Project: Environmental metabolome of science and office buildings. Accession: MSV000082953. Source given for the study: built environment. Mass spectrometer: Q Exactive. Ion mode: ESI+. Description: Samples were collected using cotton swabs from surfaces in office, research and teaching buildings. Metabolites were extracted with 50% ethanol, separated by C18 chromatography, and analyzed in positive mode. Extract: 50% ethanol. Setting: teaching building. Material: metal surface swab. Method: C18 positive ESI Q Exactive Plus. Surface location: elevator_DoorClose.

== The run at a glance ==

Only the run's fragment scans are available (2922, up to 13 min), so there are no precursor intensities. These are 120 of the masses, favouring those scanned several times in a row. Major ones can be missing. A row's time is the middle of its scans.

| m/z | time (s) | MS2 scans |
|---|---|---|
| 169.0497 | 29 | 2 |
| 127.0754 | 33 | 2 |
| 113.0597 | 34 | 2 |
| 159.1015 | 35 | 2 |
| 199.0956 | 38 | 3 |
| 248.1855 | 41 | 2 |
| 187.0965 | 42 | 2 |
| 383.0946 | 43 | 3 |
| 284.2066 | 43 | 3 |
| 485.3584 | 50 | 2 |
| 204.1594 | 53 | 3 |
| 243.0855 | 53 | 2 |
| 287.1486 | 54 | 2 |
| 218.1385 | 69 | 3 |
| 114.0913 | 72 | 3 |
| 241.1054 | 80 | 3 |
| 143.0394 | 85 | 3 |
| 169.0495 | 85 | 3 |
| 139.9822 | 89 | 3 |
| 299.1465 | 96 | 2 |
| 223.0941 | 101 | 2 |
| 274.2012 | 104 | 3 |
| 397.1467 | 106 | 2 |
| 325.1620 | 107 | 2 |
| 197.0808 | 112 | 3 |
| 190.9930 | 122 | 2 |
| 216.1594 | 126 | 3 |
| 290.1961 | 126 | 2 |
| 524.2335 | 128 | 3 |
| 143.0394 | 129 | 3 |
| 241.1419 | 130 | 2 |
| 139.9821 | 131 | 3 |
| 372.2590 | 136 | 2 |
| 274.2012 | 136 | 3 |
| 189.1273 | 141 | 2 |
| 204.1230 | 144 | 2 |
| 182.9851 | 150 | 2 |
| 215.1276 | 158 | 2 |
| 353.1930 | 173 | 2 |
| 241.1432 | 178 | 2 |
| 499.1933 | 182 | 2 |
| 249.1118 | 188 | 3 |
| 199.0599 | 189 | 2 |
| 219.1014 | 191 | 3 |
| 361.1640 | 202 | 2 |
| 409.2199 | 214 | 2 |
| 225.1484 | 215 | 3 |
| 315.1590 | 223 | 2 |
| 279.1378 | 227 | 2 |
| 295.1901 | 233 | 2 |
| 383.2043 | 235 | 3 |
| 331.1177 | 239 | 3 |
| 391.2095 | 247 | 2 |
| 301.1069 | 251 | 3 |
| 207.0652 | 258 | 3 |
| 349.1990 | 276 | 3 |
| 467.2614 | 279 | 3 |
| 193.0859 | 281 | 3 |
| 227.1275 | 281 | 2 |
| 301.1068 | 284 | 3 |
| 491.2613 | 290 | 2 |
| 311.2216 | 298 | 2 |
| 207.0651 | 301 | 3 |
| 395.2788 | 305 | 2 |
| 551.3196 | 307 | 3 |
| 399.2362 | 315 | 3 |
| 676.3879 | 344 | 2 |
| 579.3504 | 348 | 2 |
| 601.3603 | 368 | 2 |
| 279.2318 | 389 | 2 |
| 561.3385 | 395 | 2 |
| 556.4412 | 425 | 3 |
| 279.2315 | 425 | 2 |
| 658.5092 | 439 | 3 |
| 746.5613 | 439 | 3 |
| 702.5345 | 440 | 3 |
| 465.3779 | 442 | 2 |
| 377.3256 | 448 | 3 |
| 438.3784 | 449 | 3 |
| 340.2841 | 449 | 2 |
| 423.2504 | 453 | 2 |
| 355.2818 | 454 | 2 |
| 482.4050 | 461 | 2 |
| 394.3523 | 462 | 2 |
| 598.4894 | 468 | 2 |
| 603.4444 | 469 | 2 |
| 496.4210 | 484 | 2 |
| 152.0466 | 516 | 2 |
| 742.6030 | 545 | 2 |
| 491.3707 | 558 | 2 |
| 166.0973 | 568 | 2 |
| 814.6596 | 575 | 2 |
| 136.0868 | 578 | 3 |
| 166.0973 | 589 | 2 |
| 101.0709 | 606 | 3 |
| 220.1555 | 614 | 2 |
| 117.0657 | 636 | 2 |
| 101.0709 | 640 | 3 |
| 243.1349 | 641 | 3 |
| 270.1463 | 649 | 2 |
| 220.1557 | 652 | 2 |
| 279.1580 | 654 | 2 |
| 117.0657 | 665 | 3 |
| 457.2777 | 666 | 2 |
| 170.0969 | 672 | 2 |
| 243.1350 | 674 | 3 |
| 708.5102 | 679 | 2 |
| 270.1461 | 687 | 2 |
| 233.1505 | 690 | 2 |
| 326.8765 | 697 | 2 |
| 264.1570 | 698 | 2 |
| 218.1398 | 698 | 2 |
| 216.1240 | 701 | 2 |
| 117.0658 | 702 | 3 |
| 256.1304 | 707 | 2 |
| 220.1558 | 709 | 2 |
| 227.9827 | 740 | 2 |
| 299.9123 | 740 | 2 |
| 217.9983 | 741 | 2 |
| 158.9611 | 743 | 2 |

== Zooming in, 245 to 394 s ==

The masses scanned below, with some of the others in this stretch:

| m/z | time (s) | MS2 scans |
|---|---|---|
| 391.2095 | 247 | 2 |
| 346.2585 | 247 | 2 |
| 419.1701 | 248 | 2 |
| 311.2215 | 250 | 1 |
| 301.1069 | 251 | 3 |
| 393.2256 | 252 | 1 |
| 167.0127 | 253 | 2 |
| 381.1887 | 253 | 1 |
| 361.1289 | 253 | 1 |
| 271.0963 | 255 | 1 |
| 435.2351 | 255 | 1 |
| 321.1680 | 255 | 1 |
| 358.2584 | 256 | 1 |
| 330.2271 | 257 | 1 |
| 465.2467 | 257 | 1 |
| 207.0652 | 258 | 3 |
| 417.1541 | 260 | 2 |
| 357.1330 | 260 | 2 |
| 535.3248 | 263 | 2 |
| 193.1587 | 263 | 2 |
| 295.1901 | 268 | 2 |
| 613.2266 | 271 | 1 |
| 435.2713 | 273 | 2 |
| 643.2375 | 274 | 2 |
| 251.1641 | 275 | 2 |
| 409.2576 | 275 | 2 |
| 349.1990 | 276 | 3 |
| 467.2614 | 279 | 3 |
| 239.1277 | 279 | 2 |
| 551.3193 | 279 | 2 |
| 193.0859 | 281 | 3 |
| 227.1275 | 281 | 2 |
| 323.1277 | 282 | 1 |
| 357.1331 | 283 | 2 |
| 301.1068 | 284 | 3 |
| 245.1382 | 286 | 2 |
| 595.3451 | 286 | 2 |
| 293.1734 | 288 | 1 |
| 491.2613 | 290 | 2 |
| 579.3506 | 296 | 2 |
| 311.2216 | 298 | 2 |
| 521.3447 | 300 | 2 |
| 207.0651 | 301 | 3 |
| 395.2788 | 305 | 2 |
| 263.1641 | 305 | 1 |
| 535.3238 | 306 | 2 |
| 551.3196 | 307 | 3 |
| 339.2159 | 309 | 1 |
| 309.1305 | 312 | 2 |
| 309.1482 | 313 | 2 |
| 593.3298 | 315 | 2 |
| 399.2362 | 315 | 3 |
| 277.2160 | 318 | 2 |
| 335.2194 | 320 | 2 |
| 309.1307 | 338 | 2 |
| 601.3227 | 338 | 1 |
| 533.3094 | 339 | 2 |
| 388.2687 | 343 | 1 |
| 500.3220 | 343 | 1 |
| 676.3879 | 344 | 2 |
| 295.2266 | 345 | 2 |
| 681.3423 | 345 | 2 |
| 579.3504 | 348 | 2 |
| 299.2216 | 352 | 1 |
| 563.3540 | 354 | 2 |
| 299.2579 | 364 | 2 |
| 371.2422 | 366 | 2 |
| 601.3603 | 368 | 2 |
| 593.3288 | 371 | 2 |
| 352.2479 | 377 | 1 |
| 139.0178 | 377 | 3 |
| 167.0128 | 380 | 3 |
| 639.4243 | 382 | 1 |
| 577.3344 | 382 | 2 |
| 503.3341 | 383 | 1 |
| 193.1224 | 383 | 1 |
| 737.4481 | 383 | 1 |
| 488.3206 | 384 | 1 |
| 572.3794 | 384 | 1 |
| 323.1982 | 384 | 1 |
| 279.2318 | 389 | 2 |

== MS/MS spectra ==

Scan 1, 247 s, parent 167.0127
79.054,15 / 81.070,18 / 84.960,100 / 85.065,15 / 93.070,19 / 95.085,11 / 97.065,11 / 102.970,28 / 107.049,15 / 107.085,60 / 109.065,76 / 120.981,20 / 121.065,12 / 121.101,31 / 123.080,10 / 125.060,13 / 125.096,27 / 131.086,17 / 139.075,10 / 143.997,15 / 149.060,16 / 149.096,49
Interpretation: Likely inorganic or metal-containing ion. A better scan would help confirm this.

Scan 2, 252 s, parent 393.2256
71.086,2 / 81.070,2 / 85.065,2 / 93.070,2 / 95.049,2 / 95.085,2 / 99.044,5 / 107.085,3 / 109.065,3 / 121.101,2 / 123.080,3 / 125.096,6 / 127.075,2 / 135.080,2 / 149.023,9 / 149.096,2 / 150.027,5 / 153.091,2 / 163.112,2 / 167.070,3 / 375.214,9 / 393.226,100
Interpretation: Ion formula probably C22H33O6+.
Peaks: 71.086 C5H11+; 81.070 C6H9+; 85.065 C5H9O+; 93.070 C7H9+; 95.049 C6H7O+; 95.085 C7H11+; 99.044 C5H7O2+; 107.085 C8H11+; 109.065 C7H9O+; 121.101 C9H13+; 123.080 C8H11O+; 125.096 C8H13O+; 127.075 C7H11O2+; 135.080 C9H11O+; 149.023 C8H5O3+; 149.096 C10H13O+; 153.091 C9H13O2+; 163.112 C11H15O+; 167.070 C9H11O3+; 393.226 C22H33O6+ (precursor)

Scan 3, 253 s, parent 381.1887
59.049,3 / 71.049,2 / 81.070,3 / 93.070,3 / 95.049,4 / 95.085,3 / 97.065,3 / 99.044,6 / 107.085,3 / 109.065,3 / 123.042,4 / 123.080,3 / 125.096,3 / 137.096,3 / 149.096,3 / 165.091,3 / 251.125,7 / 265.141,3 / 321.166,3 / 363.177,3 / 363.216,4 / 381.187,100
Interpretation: Ion formula probably C18H30NaO7+.
Peaks: 59.049 C3H7O+; 71.049 C4H7O+; 81.070 C6H9+; 93.070 C7H9+; 95.049 C6H7O+; 95.085 C7H11+; 97.065 C6H9O+; 99.044 C5H7O2+; 107.085 C8H11+; 109.065 C7H9O+; 123.042 C5H8NaO2+; 123.080 C8H11O+; 125.096 C8H13O+; 137.096 C9H13O+; 149.096 C10H13O+; 165.091 C10H13O2+; 251.125 C12H20NaO4+ loss of C6H10O3; 265.141 C13H22NaO4+ loss of C5H8O3; 321.166 C16H26NaO5+ loss of C2H4O2; 363.177 C18H28NaO6+ loss of H2O; 381.187 C18H30NaO7+ (precursor)

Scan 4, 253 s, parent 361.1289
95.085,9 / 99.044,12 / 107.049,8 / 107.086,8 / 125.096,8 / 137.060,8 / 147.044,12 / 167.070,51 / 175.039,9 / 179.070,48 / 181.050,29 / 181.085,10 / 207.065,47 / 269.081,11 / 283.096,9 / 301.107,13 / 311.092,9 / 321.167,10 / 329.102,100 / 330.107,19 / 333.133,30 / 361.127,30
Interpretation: Ion C19H21O7+, likely [M+H]+ of C19H20O7; structure open.
Peaks: 95.085 C7H11+; 99.044 C5H7O2+; 107.049 C7H7O+; 107.086 C8H11+; 125.096 C8H13O+; 137.060 C8H9O2+; 147.044 C9H7O2+; 167.070 C9H11O3+ loss of C10H10O4; 175.039 C10H7O3+ loss of C9H14O4; 179.070 C10H11O3+ loss of C9H10O4; 181.050 C9H9O4+ loss of C10H12O3; 181.085 C10H13O3+ loss of C9H8O4; 207.065 C11H11O4+ loss of C8H10O3; 269.081 C16H13O4+ loss of C3H8O3; 283.096 C17H15O4+ loss of C2H6O3; 301.107 C17H17O5+ loss of C2H4O2; 311.092 C18H15O5+; 329.102 C18H17O6+ loss of CH4O; 333.133 C18H21O6+ loss of CO; 361.127 C19H21O7+ (precursor)

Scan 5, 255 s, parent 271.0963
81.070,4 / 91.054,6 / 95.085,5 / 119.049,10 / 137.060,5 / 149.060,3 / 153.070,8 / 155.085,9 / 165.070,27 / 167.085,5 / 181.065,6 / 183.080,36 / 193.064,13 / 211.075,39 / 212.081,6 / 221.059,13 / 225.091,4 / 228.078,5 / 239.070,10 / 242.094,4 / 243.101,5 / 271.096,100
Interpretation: Tentatively COc1cc(C=Cc2ccc(O)c(C=O)c2)ccc1O or a related isomer (C16H14O4, [M+H]+). Class: Stilbenes.
Peaks: 81.070 C6H9+ loss of C10H6O4; 91.054 C7H7+ loss of C9H8O4; 119.049 C8H7O+ loss of C8H8O3; 137.060 C8H9O2+ loss of C8H6O2; 149.060 C9H9O2+ loss of C7H6O2; 153.070 C12H9+ loss of C4H6O4; 155.085 C12H11+ loss of C4H4O4; 165.070 C13H9+ loss of C3H6O4; 167.085 C13H11+ loss of C3H4O4; 181.065 C13H9O+ loss of C3H6O3; 183.080 C13H11O+ loss of C3H4O3; 193.064 C14H9O+ loss of C2H6O3; 211.075 C14H11O2+ loss of C2H4O2; 221.059 C15H9O2+; 225.091 C15H13O2+ loss of CH2O2; 228.078 C14H12O3+•; 239.070 C15H11O3+ loss of CH4O; 242.094 C15H14O3+•; 243.101 C15H15O3+ loss of CO; 271.096 C16H15O4+ (precursor)
Structure candidates for C16H14O4 [M+H]+, most likely first: COc1cc(C=Cc2ccc(O)c(C=O)c2)ccc1O (0.12); COc1cc(C=Cc2ccc(O)cc2)cc(C=O)c1O (in silico) (0.05); none of these (0.83)

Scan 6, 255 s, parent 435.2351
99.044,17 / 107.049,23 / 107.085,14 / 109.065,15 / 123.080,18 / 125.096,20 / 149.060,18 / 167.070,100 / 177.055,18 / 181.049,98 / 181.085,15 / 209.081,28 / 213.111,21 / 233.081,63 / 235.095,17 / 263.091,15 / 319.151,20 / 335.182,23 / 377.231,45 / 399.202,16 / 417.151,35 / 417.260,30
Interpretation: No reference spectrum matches. Formula candidates: C22H36NaO7+, score 0.21. By mass alone: 125.096 C8H13O+, 123.080 C8H11O+, 109.065 C7H9O+, 107.085 C8H11+, 107.049 C7H7O+, 99.044 C5H7O2+.

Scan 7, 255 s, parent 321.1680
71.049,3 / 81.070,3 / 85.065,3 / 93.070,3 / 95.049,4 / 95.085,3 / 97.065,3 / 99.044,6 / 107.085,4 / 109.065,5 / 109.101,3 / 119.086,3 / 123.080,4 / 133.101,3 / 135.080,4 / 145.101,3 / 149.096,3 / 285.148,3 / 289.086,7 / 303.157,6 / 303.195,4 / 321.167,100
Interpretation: Ion formula probably C16H26NaO5+. Another ion of the same compound would help confirm this.
Peaks: 71.049 C4H7O+; 81.070 C6H9+; 85.065 C5H9O+; 93.070 C7H9+; 95.049 C6H7O+; 95.085 C7H11+; 97.065 C6H9O+; 99.044 C5H7O2+; 107.085 C8H11+; 109.065 C7H9O+; 109.101 C8H13+; 119.086 C9H11+; 123.080 C8H11O+ loss of C8H15NaO4; 133.101 C10H13+ loss of C6H13NaO5; 135.080 C9H11O+ loss of C7H15NaO4; 145.101 C11H13+; 149.096 C10H13O+ loss of C6H13NaO4; 303.157 C16H24NaO4+ loss of H2O; 321.167 C16H26NaO5+ (precursor)

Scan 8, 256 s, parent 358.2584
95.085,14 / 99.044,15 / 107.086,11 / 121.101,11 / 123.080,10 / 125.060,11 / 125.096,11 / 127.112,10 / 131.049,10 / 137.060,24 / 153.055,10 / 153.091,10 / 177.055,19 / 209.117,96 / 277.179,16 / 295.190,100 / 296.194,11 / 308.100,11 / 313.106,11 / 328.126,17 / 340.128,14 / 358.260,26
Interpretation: Ion C19H36NO5+, likely [M+NH4]+ of C19H32O5; structure open. A better scan would help confirm this.
Peaks: 95.085 C7H11+; 99.044 C5H7O2+; 107.086 C8H11+; 121.101 C9H13+; 123.080 C8H11O+; 125.060 C7H9O2+; 125.096 C8H13O+; 127.112 C8H15O+; 131.049 C9H7O+; 137.060 C8H9O2+; 153.055 C8H9O3+; 153.091 C9H13O2+; 177.055 C10H9O3+; 277.179 C17H25O3+; 295.190 C17H27O4+; 358.260 C19H36NO5+ (precursor)

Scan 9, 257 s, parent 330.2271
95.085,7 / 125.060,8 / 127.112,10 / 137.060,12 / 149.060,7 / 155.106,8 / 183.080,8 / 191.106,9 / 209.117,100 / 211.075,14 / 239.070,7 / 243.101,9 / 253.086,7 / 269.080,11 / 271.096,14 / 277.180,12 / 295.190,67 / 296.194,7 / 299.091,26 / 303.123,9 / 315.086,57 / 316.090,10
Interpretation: Ion C17H32NO5+, likely [M+NH4]+ of C17H28O5; structure open. Much of the strong signal is not assigned to this ion.

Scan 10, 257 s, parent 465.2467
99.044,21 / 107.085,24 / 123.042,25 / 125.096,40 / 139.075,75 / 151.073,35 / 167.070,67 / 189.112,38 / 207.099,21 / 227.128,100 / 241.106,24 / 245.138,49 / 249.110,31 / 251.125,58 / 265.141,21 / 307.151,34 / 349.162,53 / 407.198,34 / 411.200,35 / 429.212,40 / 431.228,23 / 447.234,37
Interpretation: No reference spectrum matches. Formula candidates: C23H38NaO8+, score 0.16. By mass alone: 139.075 C8H11O2+, 125.096 C8H13O+, 107.085 C8H11+, 99.044 C5H7O2+.

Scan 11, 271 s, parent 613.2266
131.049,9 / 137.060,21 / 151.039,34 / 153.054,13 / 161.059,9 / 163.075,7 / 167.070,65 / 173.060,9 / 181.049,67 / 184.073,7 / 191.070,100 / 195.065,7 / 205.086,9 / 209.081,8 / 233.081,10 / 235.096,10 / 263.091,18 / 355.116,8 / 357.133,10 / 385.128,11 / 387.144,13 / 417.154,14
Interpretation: Ion C32H37O12+, likely [M+H]+ of C32H36O12; structure open. Class: Furanoid lignans.
Peaks: 131.049 C9H7O+; 137.060 C8H9O2+; 151.039 C8H7O3+; 153.054 C8H9O3+; 161.059 C10H9O2+; 163.075 C10H11O2+; 167.070 C9H11O3+; 173.060 C11H9O2+; 181.049 C9H9O4+; 191.070 C11H11O3+; 195.065 C10H11O4+; 205.086 C12H13O3+; 209.081 C11H13O4+; 233.081 C13H13O4+; 235.096 C13H15O4+; 263.091 C14H15O5+; 357.133 C20H21O6+; 385.128 C21H21O7+; 387.144 C21H23O7+; 417.154 C22H25O8+ loss of C10H12O4

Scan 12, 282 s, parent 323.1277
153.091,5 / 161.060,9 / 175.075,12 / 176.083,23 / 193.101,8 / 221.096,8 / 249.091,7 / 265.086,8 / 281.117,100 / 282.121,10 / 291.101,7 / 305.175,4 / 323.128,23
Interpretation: Ion formula C20H19O4+; adduct and structure open.
Peaks: 153.091 C9H13O2+ loss of C11H6O2; 161.060 C10H9O2+ loss of C10H10O2; 175.075 C11H11O2+ loss of C9H8O2; 176.083 C11H12O2+•; 193.101 C15H13+ loss of C5H6O4; 221.096 C16H13O+ loss of C4H6O3; 249.091 C17H13O2+ loss of C3H6O2; 265.086 C17H13O3+ loss of C3H6O; 281.117 C18H17O3+ loss of C2H2O; 291.101 C19H15O3+ loss of CH4O; 323.128 C20H19O4+ (precursor)

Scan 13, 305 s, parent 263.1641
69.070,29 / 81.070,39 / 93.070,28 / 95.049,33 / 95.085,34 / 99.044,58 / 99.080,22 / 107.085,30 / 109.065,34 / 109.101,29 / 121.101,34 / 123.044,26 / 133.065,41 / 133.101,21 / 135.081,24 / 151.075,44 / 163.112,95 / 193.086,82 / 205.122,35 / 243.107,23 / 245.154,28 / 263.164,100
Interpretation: Ion C16H23O3+, likely [M+H]+ of C16H22O3; structure open.
Peaks: 69.070 C5H9+ loss of C11H14O3; 81.070 C6H9+ loss of C10H14O3; 93.070 C7H9+ loss of C9H14O3; 95.049 C6H7O+ loss of C10H16O2; 95.085 C7H11+ loss of C9H12O3; 99.044 C5H7O2+ loss of C11H16O; 99.080 C6H11O+ loss of C10H12O2; 107.085 C8H11+ loss of C8H12O3; 109.065 C7H9O+ loss of C9H14O2; 109.101 C8H13+ loss of C8H10O3; 121.101 C9H13+ loss of C7H10O3; 123.044 C7H7O2+ loss of C9H16O; 133.065 C9H9O+ loss of C7H14O2; 133.101 C10H13+ loss of C6H10O3; 135.081 C9H11O+ loss of C7H12O2; 151.075 C9H11O2+ loss of C7H12O; 163.112 C11H15O+ loss of C5H8O2; 193.086 C11H13O3+ loss of C5H10; 205.122 C13H17O2+ loss of C3H6O; 245.154 C16H21O2+ loss of H2O; 263.164 C16H23O3+ (precursor)

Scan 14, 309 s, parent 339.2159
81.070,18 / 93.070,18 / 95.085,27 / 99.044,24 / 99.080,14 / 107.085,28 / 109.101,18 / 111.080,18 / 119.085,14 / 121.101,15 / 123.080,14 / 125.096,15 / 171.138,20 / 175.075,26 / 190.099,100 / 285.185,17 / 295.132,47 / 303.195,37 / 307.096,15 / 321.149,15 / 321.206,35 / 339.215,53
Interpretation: Ion formula C19H31O5+; adduct and structure open.
Peaks: 81.070 C6H9+; 93.070 C7H9+; 95.085 C7H11+; 99.044 C5H7O2+; 99.080 C6H11O+; 107.085 C8H11+; 109.101 C8H13+; 111.080 C7H11O+; 119.085 C9H11+; 121.101 C9H13+; 123.080 C8H11O+; 125.096 C8H13O+; 171.138 C10H19O2+ loss of C9H12O3; 175.075 C11H11O2+; 190.099 C12H14O2+•; 285.185 C19H25O2+ loss of 3 H2O; 303.195 C19H27O3+ loss of 2 H2O; 321.206 C19H29O4+ loss of H2O; 339.215 C19H31O5+ (precursor)

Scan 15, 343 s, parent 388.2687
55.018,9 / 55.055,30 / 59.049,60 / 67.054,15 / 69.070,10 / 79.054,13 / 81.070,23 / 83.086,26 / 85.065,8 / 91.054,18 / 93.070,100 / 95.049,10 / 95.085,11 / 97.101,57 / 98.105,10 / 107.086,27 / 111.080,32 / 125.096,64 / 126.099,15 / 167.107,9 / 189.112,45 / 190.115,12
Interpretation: Ion C20H38NO6+, likely [M+NH4]+ of C20H34O6; structure open.
Peaks: 55.018 C3H3O+; 55.055 C4H7+; 59.049 C3H7O+; 67.054 C5H7+; 69.070 C5H9+; 79.054 C6H7+; 81.070 C6H9+; 83.086 C6H11+; 85.065 C5H9O+; 91.054 C7H7+; 93.070 C7H9+; 95.049 C6H7O+; 95.085 C7H11+; 97.101 C7H13+; 107.086 C8H11+; 111.080 C7H11O+; 125.096 C8H13O+; 167.107 C10H15O2+; 189.112 C9H17O4+ loss of C11H21NO2

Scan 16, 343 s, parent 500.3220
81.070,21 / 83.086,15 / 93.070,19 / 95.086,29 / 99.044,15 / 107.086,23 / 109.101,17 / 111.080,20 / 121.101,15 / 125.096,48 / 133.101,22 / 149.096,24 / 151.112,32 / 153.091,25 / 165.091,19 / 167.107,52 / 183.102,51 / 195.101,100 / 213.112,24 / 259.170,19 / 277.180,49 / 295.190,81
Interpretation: Ion C26H46NO8+, likely [M+NH4]+ of C26H42O8; structure open.
Peaks: 81.070 C6H9+; 83.086 C6H11+; 93.070 C7H9+; 95.086 C7H11+; 99.044 C5H7O2+; 107.086 C8H11+; 109.101 C8H13+; 111.080 C7H11O+; 121.101 C9H13+; 125.096 C8H13O+; 133.101 C10H13+; 149.096 C10H13O+; 151.112 C10H15O+; 153.091 C9H13O2+; 165.091 C10H13O2+; 167.107 C10H15O2+; 183.102 C10H15O3+; 195.101 C11H15O3+; 213.112 C11H17O4+; 259.170 C17H23O2+; 277.180 C17H25O3+; 295.190 C17H27O4+

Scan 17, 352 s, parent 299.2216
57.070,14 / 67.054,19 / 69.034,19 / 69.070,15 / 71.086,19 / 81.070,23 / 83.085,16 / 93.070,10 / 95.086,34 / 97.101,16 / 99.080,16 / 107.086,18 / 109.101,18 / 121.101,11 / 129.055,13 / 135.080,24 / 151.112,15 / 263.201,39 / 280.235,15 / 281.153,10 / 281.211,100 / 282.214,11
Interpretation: Ion C17H31O4+, likely [M+H]+ of C17H30O4; structure open.
Peaks: 57.070 C4H9+; 67.054 C5H7+; 69.034 C4H5O+; 69.070 C5H9+; 71.086 C5H11+; 81.070 C6H9+; 83.085 C6H11+; 93.070 C7H9+; 95.086 C7H11+; 97.101 C7H13+; 99.080 C6H11O+; 107.086 C8H11+ loss of C9H20O4; 109.101 C8H13+ loss of C9H18O4; 121.101 C9H13+ loss of C8H18O4; 129.055 C6H9O3+ loss of C11H22O; 135.080 C9H11O+; 151.112 C10H15O+ loss of C7H16O3; 263.201 C17H27O2+ loss of 2 H2O; 281.211 C17H29O3+ loss of H2O

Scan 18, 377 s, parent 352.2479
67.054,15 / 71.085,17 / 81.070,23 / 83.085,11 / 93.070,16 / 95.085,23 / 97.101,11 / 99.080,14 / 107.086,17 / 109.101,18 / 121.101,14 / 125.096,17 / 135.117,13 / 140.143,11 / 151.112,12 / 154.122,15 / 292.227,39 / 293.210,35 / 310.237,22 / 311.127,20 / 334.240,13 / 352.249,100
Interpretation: Ion formula C20H34NO4+; adduct and structure open.
Peaks: 67.054 C5H7+; 71.085 C5H11+; 81.070 C6H9+; 83.085 C6H11+; 93.070 C7H9+; 95.085 C7H11+; 97.101 C7H13+; 99.080 C6H11O+; 107.086 C8H11+; 109.101 C8H13+; 121.101 C9H13+; 125.096 C8H13O+; 135.117 C10H15+; 140.143 C9H18N+; 151.112 C10H15O+; 154.122 C9H16NO+ loss of C11H18O3; 292.227 C18H30NO2+ loss of C2H4O2; 293.210 C18H29O3+ loss of C2H5NO; 310.237 C18H32NO3+ loss of C2H2O; 352.249 C20H34NO4+ (precursor)

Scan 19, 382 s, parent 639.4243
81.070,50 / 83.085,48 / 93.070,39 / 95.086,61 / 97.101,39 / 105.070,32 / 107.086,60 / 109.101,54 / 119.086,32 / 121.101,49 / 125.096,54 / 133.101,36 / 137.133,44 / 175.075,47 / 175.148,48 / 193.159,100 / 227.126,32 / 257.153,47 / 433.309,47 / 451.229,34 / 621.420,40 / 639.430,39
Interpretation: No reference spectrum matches. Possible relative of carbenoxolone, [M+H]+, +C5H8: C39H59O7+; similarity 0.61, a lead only. Formula candidates: C39H59O7+, score 0.61. Top candidate: [M+H]+ of C39H58O7. Assuming C39H59O7+: fragments: 433.309 C30H41O2+, 257.153 C17H21O2+, 193.159 C13H21O+, 175.148 C13H19+, 175.075 C11H11O2+, 137.133 C10H17+, 133.101 C10H13+, 125.096 C8H13O+, 121.101 C9H13+, 119.086 C9H11+, 109.101 C8H13+, 107.086 C8H11+, 105.070 C8H9+, 97.101 C7H13+, 95.086 C7H11+, 93.070 C7H9+, 83.085 C6H11+, 81.070 C6H9+.

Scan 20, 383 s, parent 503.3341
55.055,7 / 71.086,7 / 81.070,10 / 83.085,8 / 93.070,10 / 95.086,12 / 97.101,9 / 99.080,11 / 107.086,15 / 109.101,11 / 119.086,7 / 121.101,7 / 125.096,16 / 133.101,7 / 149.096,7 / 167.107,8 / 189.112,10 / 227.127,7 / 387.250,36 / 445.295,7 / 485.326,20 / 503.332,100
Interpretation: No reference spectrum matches. No formula scored well. By mass alone: 167.107 C10H15O2+, 149.096 C10H13O+, 133.101 C10H13+, 125.096 C8H13O+, 121.101 C9H13+, 119.086 C9H11+, 109.101 C8H13+, 107.086 C8H11+, 99.080 C6H11O+, 97.101 C7H13+, 95.086 C7H11+, 93.070 C7H9+, 83.085 C6H11+, 81.070 C6H9+, 71.086 C5H11+, 55.055 C4H7+.

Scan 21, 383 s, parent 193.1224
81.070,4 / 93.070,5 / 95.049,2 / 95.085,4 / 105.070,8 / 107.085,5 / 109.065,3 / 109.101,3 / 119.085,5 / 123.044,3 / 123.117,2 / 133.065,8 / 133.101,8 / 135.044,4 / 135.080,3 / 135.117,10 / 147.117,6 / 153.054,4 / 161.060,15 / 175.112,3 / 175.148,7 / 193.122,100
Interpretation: Ion formula C12H17O2+; adduct and structure open.
Peaks: 81.070 C6H9+ loss of C6H8O2; 93.070 C7H9+ loss of C5H8O2; 95.049 C6H7O+ loss of C6H10O; 95.085 C7H11+ loss of C5H6O2; 105.070 C8H9+ loss of C4H8O2; 107.085 C8H11+ loss of C4H6O2; 109.065 C7H9O+ loss of C5H8O; 109.101 C8H13+ loss of C4H4O2; 119.085 C9H11+ loss of C3H6O2; 123.044 C7H7O2+ loss of C5H10; 123.117 C9H15+ loss of C3H2O2; 133.065 C9H9O+ loss of C3H8O; 133.101 C10H13+ loss of C2H4O2; 135.044 C8H7O2+ loss of C4H10; 135.080 C9H11O+ loss of C3H6O; 135.117 C10H15+ loss of C2H2O2; 147.117 C11H15+ loss of CH2O2; 175.112 C12H15O+ loss of H2O; 193.122 C12H17O2+ (precursor)

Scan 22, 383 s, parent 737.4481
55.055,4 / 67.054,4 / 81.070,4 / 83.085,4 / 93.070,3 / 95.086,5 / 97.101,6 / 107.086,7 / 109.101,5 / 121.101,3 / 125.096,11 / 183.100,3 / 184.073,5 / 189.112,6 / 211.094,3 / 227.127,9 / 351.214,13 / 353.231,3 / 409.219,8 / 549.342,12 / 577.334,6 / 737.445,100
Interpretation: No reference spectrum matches. No formula scored well. By mass alone: 125.096 C8H13O+, 121.101 C9H13+, 109.101 C8H13+, 107.086 C8H11+, 97.101 C7H13+, 95.086 C7H11+, 93.070 C7H9+, 83.085 C6H11+, 81.070 C6H9+, 67.054 C5H7+, 55.055 C4H7+.

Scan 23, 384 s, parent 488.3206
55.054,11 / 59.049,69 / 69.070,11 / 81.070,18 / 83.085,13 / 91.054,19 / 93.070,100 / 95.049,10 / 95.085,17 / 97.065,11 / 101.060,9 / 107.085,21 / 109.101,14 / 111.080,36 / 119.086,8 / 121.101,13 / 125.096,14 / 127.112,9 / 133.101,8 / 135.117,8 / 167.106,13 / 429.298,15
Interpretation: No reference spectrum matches. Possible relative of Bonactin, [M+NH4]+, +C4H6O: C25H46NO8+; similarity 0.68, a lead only. Formula candidates: C25H46NO8+, score 0.47. By mass alone: 135.117 C10H15+, 133.101 C10H13+, 127.112 C8H15O+, 125.096 C8H13O+, 121.101 C9H13+, 119.086 C9H11+, 111.080 C7H11O+, 109.101 C8H13+, 107.085 C8H11+, 101.060 C5H9O2+, 97.065 C6H9O+, 95.085 C7H11+, 95.049 C6H7O+, 93.070 C7H9+, 91.054 C7H7+, 83.085 C6H11+, 81.070 C6H9+, 69.070 C5H9+, 59.049 C3H7O+, 55.054 C4H7+.

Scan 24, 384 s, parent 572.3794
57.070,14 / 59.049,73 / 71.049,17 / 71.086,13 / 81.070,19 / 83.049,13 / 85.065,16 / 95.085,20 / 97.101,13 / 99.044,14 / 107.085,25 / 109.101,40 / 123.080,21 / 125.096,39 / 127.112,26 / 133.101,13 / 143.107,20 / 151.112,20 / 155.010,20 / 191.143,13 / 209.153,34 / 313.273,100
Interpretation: Ion formula probably C30H54NO9+. This spectrum alone may not be enough to confirm it.
Peaks: 57.070 C4H9+; 59.049 C3H7O+; 71.049 C4H7O+; 71.086 C5H11+; 81.070 C6H9+; 83.049 C5H7O+; 85.065 C5H9O+; 95.085 C7H11+; 97.101 C7H13+; 99.044 C5H7O2+; 107.085 C8H11+; 109.101 C8H13+; 123.080 C8H11O+; 125.096 C8H13O+; 127.112 C8H15O+; 133.101 C10H13+; 143.107 C8H15O2+; 151.112 C10H15O+; 191.143 C13H19O+; 209.153 C13H21O2+; 313.273 C19H37O3+

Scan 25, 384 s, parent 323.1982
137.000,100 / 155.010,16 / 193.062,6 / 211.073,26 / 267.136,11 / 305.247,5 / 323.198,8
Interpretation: Likely butyl 3-dibutoxyphosphorylpropanoate, CCCCOC(=O)CCP(=O)(OCCCC)OCCCC (C15H31O5P, [M+H]+).
Peaks: 137.000 C3H6O4P+ loss of C12H26O; 155.010 C3H8O5P+ loss of C12H24; 193.062 C7H14O4P+ loss of C8H18O; 211.073 C7H16O5P+ loss of C8H16; 267.136 C11H24O5P+ loss of C4H8; 323.198 C15H32O5P+ (precursor)
Structure candidates for C15H31O5P [M+H]+, most likely first: butyl 3-dibutoxyphosphorylpropanoate, CCCCOC(=O)CCP(=O)(OCCCC)OCCCC (0.71); none of these (0.29)

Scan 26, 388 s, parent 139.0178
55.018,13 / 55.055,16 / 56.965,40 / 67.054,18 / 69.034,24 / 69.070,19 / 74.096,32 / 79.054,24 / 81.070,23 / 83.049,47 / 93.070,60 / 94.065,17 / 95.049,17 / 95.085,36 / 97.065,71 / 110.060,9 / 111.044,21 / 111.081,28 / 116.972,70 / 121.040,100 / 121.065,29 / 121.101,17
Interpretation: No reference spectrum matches. No formula scored well. By mass alone: 55.055 C4H7+.

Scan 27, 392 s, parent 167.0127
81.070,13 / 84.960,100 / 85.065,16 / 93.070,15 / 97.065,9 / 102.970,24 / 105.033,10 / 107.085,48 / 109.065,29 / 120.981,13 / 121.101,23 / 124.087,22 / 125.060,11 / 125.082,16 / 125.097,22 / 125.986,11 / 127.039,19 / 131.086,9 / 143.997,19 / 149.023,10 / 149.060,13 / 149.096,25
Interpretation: Probably not a sample metabolite as such: calcium adduct ion, CaC5H7N2O2+.

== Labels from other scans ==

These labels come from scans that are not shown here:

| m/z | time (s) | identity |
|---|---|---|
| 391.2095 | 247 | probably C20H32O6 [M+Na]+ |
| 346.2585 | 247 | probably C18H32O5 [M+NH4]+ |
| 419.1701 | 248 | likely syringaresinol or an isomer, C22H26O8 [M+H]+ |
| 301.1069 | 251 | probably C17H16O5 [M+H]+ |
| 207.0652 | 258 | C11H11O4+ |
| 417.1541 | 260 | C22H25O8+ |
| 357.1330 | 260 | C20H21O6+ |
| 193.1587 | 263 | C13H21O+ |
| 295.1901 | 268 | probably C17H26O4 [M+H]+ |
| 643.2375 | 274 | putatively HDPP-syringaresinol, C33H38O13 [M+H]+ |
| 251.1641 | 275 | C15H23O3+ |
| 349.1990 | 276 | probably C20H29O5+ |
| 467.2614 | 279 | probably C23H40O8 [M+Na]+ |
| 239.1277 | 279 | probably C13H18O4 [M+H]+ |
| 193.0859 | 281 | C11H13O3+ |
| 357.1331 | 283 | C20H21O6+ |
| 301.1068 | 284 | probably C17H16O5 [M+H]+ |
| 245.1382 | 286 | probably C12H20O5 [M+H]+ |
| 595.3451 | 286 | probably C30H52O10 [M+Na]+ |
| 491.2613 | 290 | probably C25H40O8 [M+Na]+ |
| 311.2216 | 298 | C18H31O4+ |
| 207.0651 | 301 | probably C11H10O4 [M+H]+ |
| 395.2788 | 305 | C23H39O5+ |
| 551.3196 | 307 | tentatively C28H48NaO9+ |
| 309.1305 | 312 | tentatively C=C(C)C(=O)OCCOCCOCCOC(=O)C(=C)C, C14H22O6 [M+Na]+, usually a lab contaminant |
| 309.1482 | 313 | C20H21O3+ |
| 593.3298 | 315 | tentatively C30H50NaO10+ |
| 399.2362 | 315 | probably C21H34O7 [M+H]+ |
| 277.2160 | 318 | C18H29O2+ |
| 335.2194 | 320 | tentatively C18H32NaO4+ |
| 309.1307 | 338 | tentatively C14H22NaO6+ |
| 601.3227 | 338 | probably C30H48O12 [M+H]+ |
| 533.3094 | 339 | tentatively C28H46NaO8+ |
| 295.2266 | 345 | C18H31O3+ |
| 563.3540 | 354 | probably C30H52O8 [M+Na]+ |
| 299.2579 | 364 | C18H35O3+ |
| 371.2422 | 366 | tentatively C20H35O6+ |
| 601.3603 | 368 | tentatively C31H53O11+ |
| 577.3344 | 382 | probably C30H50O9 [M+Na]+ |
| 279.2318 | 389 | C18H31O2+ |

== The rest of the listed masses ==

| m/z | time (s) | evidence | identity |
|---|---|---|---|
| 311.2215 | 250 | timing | probably [M+H-H2O]+ of the molecule that gives 346.2585 (C18H32O5) |
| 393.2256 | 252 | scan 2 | tentatively C22H33O6+ |
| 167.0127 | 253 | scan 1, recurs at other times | probably an inorganic or metal-containing ion (perhaps background, or a peak's tail) |
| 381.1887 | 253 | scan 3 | tentatively C18H30NaO7+ |
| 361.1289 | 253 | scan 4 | probably C19H20O7 [M+H]+ |
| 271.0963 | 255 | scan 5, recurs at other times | tentatively COc1cc(C=Cc2ccc(O)c(C=O)c2)ccc1O or an isomer, C16H14O4 [M+H]+ (perhaps background, or a peak's tail) |
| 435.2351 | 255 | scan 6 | unassigned |
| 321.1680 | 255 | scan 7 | tentatively C16H26NaO5+ |
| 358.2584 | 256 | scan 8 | probably C19H32O5 [M+NH4]+ |
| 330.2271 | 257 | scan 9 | probably C17H28O5 [M+NH4]+ (the spectrum may be mixed) |
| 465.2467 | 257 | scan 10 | unassigned |
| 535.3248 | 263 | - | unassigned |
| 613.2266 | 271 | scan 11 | probably C32H36O12 [M+H]+ |
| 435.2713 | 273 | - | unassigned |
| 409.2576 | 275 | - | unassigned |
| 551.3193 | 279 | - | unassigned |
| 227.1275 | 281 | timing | probably [M+H-H2O]+ of the molecule that gives 245.1382 (C12H20O5) |
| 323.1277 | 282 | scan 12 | C20H19O4+ |
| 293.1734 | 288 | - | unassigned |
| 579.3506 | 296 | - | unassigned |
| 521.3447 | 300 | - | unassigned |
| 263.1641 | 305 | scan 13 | probably C16H22O3 [M+H]+ |
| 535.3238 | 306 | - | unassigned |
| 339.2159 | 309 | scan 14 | C19H31O5+ |
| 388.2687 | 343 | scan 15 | probably C20H34O6 [M+NH4]+ |
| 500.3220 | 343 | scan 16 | probably C26H42O8 [M+NH4]+ |
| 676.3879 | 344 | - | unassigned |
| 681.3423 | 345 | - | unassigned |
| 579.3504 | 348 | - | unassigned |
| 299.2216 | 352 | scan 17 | probably C17H30O4 [M+H]+ |
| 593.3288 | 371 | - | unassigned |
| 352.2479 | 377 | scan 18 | C20H34NO4+ |
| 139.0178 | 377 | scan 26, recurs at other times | unassigned (perhaps background, or a peak's tail) |
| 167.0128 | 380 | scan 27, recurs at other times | probably a calcium adduct ion (perhaps background, or a peak's tail) |
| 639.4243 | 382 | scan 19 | unassigned |
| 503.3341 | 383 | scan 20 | unassigned |
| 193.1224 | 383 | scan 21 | C12H17O2+ |
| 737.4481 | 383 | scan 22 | unassigned |
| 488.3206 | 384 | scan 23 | unassigned |
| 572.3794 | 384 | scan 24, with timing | probably [M+NH4]+ of the molecule that gives 577.3344 (C30H50O9) |
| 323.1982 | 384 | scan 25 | likely butyl 3-dibutoxyphosphorylpropanoate, C15H31O5P [M+H]+, usually a lab contaminant |

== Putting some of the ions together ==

- At 247 s, 2 masses probably come from one molecule, C18H32O5: 346.2585 [M+NH4]+ and 311.2215 [M+H-H2O]+.
- At 286 s, 2 masses probably come from one molecule, C12H20O5: 245.1382 [M+H]+ and 227.1275 [M+H-H2O]+.
- At 382 s, 2 masses probably come from one molecule, C30H50O9: 577.3344 [M+Na]+ and 572.3794 [M+NH4]+.